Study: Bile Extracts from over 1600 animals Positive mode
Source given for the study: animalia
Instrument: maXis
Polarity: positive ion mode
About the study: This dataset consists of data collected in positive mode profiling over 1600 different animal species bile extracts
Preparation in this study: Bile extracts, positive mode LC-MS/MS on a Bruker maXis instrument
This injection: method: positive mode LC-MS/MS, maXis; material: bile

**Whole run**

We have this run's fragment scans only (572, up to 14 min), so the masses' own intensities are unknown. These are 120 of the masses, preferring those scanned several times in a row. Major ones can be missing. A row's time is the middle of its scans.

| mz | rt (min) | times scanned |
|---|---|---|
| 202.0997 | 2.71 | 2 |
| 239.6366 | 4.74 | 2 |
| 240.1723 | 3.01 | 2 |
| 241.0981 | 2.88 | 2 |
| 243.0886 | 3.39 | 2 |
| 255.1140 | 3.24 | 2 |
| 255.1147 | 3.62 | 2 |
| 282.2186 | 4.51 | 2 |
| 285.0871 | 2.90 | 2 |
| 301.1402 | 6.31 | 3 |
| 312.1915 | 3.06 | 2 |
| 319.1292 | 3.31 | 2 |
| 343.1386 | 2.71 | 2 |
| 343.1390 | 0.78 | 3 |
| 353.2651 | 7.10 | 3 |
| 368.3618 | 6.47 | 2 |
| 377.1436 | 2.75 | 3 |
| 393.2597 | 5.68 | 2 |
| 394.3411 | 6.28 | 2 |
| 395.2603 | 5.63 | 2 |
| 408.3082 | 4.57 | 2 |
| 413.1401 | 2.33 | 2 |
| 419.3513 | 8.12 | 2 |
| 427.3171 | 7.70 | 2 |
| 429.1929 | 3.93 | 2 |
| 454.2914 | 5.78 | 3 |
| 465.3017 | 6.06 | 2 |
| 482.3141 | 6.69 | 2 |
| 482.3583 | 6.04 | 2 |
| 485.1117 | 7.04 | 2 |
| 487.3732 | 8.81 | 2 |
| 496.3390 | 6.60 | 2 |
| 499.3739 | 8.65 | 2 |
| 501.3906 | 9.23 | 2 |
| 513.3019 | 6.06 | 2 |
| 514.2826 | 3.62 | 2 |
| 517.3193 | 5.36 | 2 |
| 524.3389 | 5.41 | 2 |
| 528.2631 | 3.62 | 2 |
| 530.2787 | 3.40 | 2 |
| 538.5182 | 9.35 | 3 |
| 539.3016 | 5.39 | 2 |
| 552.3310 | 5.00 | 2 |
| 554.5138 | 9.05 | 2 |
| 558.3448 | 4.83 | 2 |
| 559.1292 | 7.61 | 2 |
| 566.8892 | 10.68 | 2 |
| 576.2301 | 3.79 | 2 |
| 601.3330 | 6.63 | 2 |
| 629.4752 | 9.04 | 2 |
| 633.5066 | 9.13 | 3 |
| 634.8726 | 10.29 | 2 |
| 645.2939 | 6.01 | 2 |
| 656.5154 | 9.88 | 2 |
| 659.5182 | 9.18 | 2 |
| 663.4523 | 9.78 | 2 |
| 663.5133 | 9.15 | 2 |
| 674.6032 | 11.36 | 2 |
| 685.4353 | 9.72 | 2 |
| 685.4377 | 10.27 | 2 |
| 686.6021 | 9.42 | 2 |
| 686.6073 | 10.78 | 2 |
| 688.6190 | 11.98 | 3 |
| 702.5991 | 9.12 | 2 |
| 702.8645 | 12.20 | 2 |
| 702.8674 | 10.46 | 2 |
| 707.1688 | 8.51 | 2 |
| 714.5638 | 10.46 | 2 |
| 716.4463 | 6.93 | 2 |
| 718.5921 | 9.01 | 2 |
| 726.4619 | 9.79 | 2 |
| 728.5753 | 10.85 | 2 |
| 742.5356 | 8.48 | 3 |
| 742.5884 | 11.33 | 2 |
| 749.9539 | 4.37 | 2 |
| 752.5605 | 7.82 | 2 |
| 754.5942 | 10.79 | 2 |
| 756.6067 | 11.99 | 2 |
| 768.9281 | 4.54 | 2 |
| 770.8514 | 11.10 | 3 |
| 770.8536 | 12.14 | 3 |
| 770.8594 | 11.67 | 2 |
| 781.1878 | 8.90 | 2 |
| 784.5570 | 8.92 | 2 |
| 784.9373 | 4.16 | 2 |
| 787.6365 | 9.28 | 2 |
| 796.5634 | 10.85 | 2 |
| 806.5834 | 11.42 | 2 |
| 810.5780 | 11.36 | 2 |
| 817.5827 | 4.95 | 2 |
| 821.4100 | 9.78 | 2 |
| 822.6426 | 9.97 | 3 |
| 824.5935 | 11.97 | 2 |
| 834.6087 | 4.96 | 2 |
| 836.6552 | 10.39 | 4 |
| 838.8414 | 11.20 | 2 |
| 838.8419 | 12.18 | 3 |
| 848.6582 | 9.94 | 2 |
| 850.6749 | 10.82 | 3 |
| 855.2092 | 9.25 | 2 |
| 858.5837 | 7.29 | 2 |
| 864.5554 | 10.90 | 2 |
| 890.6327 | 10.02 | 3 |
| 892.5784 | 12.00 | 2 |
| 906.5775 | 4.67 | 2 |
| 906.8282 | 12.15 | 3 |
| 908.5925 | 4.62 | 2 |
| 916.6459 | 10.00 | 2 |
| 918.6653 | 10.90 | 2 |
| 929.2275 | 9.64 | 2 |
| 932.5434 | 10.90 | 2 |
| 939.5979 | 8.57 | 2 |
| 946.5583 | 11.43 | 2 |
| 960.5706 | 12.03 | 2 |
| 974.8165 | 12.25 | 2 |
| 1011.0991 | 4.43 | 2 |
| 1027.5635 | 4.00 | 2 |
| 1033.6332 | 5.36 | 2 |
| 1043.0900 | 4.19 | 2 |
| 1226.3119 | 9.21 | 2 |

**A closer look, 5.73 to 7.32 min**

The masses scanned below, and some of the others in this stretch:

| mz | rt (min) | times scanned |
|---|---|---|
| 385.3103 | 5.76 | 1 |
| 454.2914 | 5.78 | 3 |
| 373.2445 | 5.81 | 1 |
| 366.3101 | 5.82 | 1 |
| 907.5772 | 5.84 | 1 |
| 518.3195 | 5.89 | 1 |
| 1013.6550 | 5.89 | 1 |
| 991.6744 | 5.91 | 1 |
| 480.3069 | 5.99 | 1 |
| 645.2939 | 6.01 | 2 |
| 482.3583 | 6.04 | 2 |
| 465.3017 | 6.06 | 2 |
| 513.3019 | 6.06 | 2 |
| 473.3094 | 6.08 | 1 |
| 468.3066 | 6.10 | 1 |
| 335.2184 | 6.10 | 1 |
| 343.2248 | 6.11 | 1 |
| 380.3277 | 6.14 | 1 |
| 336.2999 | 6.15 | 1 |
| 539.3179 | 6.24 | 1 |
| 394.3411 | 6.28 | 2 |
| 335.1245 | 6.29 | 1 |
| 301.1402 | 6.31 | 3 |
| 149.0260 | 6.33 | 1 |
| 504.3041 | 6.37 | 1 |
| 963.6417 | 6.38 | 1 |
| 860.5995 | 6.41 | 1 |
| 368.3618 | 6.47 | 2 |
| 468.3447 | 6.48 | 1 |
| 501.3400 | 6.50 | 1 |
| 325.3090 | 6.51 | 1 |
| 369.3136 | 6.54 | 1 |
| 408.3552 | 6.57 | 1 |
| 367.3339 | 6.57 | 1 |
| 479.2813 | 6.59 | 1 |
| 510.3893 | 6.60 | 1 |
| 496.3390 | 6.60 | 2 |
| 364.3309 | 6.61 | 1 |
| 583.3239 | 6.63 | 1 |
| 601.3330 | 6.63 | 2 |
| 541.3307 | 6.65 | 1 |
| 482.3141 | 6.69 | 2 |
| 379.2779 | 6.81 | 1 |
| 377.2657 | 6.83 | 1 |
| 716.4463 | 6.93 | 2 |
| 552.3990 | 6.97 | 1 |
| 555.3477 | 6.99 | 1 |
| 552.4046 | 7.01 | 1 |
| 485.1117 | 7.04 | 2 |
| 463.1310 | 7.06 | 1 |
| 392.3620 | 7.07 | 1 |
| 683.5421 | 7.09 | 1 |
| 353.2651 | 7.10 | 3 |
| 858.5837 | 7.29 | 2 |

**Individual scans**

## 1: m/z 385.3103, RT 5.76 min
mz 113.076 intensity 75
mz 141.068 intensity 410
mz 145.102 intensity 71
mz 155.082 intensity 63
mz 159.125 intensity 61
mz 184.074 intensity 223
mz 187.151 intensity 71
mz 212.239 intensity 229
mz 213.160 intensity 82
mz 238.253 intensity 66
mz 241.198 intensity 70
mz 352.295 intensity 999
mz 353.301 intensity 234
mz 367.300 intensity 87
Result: Composition C26H41O2+; not identified further. A better scan would help confirm this. Much of the strong signal is not assigned to this ion.

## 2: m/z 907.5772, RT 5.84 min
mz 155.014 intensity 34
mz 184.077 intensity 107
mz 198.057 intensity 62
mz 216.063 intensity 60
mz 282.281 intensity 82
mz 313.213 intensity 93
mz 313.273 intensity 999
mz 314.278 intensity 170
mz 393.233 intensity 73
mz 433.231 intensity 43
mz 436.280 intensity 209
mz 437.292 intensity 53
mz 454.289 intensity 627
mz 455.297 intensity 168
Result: Composition C42H89N2O14P2+; not identified further.

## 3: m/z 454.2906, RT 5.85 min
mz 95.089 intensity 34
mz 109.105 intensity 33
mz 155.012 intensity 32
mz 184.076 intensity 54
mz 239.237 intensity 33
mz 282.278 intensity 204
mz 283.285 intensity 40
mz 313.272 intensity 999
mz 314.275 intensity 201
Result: Composition C21H45NO7P+; not identified further. A better scan would help confirm this.

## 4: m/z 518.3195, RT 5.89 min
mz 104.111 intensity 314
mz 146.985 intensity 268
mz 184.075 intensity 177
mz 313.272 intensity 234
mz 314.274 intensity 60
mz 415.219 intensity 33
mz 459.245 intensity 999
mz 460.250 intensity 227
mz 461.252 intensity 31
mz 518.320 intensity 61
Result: Composition C24H50NNaO7P+; not identified further. A better scan would help confirm this.

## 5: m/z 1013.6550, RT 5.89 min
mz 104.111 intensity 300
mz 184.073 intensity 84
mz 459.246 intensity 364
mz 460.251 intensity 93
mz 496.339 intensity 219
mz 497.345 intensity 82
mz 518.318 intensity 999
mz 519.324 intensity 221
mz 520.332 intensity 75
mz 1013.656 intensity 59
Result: Composition C48H100N2NaO14P2+; not identified further. Class: Glycerophospholipids.

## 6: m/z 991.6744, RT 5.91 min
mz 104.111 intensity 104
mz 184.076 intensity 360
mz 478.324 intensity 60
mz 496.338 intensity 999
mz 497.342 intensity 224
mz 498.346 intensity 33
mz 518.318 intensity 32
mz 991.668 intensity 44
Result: Composition C48H101N2O14P2+; not identified further. Class: Glycerophospholipids.

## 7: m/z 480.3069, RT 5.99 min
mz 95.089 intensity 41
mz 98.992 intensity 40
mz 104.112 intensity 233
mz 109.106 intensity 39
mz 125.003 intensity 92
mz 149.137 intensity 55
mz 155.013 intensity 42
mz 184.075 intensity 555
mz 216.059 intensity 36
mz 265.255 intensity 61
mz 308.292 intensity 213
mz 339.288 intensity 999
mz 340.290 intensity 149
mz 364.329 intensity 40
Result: Composition C23H47NO7P+; not identified further. A better scan would help confirm this.

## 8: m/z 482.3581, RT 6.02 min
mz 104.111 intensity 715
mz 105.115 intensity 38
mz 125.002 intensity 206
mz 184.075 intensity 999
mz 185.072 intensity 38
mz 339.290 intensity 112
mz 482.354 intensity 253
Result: Likely the lipid LPC O-16:0 (C24H52NO6P, [M+H]+).
Peak assignments: 339.290: C21H39O3+; 184.075: C5H15NO4P+; 125.002: C2H6O4P+

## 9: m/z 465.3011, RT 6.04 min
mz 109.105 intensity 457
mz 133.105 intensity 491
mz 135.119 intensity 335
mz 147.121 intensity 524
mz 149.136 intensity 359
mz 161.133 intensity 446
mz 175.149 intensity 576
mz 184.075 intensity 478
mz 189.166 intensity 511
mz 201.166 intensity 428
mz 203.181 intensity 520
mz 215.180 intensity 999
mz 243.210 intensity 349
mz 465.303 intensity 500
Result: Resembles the [M+H-2H2O]+ spectrum of 5beta-Cholestane-3alpha,7alpha,26-triol (CC(CO)CCCC(C)C1CCC2C3C(O)CC4CC(O)CCC4(C)C3CCC12C, m/z 385.3465); the precursor differs by +O3S. That gives C27H45O4S+. Reads as sulfate added. The formula is firmer than the structure.
Peak assignments: 465.303: precursor; 243.210: C18H27+; 215.180: C16H23+; 203.181: C15H23+; 201.166: C15H21+; 189.166: C14H21+; 175.149: C13H19+; 161.133: C12H17+; 147.121: C8H19S+; 135.119: C10H15+; 133.105: C7H17S+

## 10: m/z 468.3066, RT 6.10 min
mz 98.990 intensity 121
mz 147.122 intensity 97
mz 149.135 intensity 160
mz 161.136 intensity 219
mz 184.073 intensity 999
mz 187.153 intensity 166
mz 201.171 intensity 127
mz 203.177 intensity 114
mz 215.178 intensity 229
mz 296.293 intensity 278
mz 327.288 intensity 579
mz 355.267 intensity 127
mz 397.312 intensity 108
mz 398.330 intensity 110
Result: Composition C22H47NO7P+; not identified further. A better scan would help confirm this.

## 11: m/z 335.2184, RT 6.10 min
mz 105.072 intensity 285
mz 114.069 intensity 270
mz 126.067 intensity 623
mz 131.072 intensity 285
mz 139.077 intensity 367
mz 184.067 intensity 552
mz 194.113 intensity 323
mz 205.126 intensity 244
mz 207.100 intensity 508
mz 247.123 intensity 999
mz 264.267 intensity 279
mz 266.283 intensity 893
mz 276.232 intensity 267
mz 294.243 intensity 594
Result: Ion formula probably C18H32NaO4+. This ion alone may not settle the call. Much of the strong signal is not assigned to this ion.

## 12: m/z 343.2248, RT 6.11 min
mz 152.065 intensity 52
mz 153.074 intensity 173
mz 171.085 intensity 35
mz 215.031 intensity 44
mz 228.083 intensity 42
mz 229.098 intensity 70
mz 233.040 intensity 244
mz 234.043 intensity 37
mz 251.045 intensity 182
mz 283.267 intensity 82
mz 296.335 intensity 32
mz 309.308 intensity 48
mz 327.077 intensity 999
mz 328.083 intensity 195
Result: Ion formula probably C20H32NaO3+. A better scan would help confirm this. Much of the strong signal is not assigned to this ion.

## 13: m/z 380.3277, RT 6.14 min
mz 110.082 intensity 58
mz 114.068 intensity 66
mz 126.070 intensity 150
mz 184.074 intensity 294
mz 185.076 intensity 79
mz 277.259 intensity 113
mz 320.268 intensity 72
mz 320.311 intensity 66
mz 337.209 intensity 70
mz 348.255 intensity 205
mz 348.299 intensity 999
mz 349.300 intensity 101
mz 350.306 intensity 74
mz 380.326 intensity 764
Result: Ion formula probably C22H42N3O2+. A better scan would help confirm this.

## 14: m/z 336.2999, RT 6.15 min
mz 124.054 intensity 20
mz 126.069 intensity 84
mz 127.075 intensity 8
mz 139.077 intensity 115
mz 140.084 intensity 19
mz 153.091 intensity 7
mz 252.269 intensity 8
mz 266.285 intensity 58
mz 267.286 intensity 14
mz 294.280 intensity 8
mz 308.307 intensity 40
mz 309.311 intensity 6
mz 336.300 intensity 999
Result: Ion formula probably C20H38N3O+. A better scan would help confirm this.

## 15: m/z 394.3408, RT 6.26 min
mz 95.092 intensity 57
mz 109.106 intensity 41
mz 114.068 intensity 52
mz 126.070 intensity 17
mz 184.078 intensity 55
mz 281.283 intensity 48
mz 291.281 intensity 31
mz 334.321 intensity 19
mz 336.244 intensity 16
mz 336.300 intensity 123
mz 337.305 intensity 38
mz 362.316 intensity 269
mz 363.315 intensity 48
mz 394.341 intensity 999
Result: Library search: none. Candidate ion formulas, none certain: C23H44N3O2+, score 0.26. Neutral losses: CH4O to 362.316.

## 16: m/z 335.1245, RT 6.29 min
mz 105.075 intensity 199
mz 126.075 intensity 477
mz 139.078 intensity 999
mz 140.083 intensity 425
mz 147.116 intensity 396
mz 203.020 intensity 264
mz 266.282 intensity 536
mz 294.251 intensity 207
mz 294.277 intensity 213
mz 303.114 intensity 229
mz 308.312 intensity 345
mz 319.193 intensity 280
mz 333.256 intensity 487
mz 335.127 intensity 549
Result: Composition C19H20NaO4+; not identified further. This ion alone may not settle the call. Much of the strong signal is not assigned to this ion.

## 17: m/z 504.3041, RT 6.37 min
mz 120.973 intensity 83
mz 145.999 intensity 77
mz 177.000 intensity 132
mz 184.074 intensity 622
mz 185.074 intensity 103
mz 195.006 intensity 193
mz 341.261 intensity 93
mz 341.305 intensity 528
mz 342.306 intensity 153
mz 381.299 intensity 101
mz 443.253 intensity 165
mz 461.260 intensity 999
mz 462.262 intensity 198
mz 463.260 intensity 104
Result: Composition C23H48NNaO7P+; not identified further.

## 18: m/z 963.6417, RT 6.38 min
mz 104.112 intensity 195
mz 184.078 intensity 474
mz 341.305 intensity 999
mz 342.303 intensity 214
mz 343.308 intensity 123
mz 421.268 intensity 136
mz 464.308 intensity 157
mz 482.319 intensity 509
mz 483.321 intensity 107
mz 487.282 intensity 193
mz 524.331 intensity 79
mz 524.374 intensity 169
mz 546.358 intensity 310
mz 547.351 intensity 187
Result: Ion formula probably C46H97N2O14P2+.
Peak assignments: 342.303: C20H40NO3+; 341.305: C21H41O3+; 184.078: C12H10NO+

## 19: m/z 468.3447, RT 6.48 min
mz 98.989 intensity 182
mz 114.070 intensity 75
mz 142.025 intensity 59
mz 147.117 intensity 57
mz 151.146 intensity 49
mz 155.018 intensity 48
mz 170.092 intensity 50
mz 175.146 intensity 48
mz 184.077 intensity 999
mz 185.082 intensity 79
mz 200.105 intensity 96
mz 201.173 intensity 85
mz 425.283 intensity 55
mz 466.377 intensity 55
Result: Ion formula probably C23H51NO6P+.

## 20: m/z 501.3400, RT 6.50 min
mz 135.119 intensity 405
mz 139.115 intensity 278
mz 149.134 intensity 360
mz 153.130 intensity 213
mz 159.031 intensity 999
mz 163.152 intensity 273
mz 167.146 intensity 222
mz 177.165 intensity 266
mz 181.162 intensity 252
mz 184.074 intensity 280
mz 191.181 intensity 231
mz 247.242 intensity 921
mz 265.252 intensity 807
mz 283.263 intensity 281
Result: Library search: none. Formula: undetermined. Fragments with one fitting formula: 153.130 C10H17O+, 149.134 C11H17+.

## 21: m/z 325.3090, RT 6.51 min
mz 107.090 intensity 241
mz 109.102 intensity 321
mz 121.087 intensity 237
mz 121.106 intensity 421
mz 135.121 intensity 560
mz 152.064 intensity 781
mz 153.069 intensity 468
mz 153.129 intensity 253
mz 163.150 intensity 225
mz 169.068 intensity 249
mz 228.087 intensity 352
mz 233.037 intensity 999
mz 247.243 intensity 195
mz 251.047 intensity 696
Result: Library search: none. Formula: undetermined. Fragments with one fitting formula: 121.087 C5H13O3+, 109.102 C8H13+.

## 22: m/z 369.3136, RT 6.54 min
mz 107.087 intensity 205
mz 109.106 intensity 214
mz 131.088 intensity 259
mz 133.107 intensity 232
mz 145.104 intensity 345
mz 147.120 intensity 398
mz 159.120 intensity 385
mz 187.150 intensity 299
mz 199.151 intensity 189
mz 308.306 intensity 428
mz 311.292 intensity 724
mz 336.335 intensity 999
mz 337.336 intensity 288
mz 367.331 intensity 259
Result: Composition C26H41O+; not identified further. A better scan would help confirm this. Much of the strong signal is not assigned to this ion.

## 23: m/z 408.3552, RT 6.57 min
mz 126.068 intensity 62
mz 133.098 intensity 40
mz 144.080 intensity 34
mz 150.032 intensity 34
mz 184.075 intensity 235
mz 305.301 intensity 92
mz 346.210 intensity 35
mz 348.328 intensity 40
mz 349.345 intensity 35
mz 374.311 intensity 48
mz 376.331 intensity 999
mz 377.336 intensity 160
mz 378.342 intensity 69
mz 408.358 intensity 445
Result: Ion formula probably C24H46N3O2+. A better scan would help confirm this.

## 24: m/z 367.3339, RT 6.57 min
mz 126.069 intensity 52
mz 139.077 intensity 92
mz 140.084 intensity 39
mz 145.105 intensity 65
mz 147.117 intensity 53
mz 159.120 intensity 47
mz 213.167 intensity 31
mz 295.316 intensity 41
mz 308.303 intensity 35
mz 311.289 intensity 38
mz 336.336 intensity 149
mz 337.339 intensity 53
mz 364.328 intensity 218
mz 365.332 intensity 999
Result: Composition C27H43+; not identified further. A better scan would help confirm this. Much of the strong signal is not assigned to this ion.

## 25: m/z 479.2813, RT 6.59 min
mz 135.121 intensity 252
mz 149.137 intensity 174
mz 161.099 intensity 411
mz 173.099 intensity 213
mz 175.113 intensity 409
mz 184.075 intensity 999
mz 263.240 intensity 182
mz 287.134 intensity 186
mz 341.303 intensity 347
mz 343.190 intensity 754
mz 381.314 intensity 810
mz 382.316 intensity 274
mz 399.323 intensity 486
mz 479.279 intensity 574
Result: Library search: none. Formula: undetermined.

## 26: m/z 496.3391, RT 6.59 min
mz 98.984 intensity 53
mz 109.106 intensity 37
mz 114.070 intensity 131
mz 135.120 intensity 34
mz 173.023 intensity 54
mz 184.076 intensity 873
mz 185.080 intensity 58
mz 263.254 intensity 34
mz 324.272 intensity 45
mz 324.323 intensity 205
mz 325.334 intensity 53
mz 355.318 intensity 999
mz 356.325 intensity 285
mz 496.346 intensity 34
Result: Composition C24H51NO7P+; not identified further. Class: Glycerophospholipids.
Peak assignments: 496.346: precursor; 98.984: H4O4P+

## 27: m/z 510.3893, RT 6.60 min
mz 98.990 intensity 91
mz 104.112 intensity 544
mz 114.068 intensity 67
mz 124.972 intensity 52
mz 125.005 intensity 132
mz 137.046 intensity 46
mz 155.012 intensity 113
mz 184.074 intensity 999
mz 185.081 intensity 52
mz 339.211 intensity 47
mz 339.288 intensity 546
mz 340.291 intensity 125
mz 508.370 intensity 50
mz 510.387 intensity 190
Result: Composition C26H57NO6P+; not identified further. A better scan would help confirm this.

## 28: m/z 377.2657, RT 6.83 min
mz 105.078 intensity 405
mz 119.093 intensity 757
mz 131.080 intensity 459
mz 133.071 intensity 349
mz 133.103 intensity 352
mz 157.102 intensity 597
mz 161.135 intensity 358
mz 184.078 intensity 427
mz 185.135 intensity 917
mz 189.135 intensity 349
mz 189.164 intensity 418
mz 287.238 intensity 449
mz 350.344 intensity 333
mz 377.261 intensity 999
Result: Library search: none. Formula: undetermined. Fragments with one fitting formula: 157.102 C12H13+, 133.103 C10H13+.

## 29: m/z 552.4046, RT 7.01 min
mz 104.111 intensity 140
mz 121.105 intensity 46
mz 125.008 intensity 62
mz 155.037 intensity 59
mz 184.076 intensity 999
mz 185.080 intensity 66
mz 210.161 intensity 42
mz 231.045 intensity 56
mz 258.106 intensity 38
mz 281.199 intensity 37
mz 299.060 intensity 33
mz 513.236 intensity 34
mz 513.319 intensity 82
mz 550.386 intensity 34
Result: C28H59NO7P+; most likely C28H58NO7P as [M+H]+. No structure assigned. Class: Glycerophospholipids.

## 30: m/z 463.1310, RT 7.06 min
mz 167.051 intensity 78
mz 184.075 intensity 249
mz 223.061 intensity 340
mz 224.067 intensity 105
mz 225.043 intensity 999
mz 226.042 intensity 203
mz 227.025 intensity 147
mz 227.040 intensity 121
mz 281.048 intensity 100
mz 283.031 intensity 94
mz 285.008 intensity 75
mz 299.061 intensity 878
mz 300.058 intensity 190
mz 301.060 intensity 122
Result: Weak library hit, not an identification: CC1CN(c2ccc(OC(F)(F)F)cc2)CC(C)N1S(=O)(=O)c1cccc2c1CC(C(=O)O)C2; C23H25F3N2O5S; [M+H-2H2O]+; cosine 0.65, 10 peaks. Formula: undetermined.

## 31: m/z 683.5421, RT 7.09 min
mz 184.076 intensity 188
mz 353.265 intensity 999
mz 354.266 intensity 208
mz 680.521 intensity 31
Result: Composition C38H76NaO8+; not identified further.
Peak assignments: 353.265: C19H38NaO4+

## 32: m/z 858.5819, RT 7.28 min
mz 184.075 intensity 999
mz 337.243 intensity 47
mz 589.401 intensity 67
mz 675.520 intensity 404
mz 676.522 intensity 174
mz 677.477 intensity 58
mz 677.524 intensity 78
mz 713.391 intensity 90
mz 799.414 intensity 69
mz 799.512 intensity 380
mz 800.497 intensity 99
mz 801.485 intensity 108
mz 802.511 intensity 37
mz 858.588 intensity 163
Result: C46H85NO11P+; most likely C46H84NO11P as [M+H]+. No structure assigned. A better scan would help confirm this.
Peak assignments: 858.588: precursor; 799.512: C43H76O11P+ loss of C3H9N; 184.075: C5H15NO4P+

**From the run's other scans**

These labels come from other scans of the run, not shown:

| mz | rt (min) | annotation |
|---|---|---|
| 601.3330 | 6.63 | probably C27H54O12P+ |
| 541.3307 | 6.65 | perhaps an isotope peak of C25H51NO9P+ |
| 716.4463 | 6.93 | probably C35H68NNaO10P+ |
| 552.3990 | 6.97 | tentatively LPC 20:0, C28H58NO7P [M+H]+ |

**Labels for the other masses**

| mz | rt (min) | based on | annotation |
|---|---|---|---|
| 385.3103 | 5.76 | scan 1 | probably C26H41O2+ (the spectrum may be mixed) |
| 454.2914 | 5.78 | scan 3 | probably C21H45NO7P+ |
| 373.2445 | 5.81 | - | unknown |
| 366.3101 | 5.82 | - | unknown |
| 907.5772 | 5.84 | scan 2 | probably C42H89N2O14P2+ |
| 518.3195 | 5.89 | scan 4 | probably C24H50NNaO7P+ |
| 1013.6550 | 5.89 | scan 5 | C48H100N2NaO14P2+ |
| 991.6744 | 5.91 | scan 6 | C48H101N2O14P2+ |
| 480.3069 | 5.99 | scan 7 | probably C23H47NO7P+ |
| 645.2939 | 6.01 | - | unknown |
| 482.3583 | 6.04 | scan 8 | likely LPC O-16:0, C24H52NO6P [M+H]+ |
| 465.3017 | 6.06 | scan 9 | C27H45O4S+ |
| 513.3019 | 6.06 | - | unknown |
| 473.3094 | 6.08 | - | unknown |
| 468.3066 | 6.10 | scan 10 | probably C22H47NO7P+ |
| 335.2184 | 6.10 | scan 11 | tentatively C18H32NaO4+ (the spectrum may be mixed) |
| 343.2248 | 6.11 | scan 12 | tentatively C20H32NaO3+ (the spectrum may be mixed) |
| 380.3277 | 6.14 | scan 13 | tentatively C22H42N3O2+ |
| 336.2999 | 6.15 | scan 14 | tentatively C20H38N3O+ |
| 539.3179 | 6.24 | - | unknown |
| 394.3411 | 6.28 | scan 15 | unknown |
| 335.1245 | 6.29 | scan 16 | probably C19H20NaO4+ (the spectrum may be mixed) |
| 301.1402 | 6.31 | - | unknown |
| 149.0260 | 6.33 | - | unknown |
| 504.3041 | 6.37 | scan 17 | probably C23H48NNaO7P+ |
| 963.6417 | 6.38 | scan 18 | tentatively C46H97N2O14P2+ |
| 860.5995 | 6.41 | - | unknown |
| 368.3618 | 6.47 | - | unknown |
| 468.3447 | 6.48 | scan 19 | tentatively C23H51NO6P+ |
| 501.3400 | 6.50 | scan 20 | unknown |
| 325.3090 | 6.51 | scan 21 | unknown |
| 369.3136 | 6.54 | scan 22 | probably C26H41O+ (the spectrum may be mixed) |
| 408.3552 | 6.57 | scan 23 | tentatively C24H46N3O2+ |
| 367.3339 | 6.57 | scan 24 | probably C27H43+ (the spectrum may be mixed) |
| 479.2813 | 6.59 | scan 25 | unknown |
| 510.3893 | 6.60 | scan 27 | probably C26H57NO6P+ |
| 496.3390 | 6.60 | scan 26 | C24H51NO7P+ |
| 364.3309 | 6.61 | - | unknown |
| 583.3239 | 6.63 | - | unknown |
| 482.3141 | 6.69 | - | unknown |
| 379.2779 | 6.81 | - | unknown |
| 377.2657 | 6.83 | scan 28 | unknown |
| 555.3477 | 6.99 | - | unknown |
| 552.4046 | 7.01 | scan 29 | probably C28H58NO7P [M+H]+ |
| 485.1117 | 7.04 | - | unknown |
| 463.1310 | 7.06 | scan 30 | unknown |
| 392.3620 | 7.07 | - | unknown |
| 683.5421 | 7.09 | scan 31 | C38H76NaO8+ |
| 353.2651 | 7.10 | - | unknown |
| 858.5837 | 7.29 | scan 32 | probably C46H84NO11P [M+H]+ |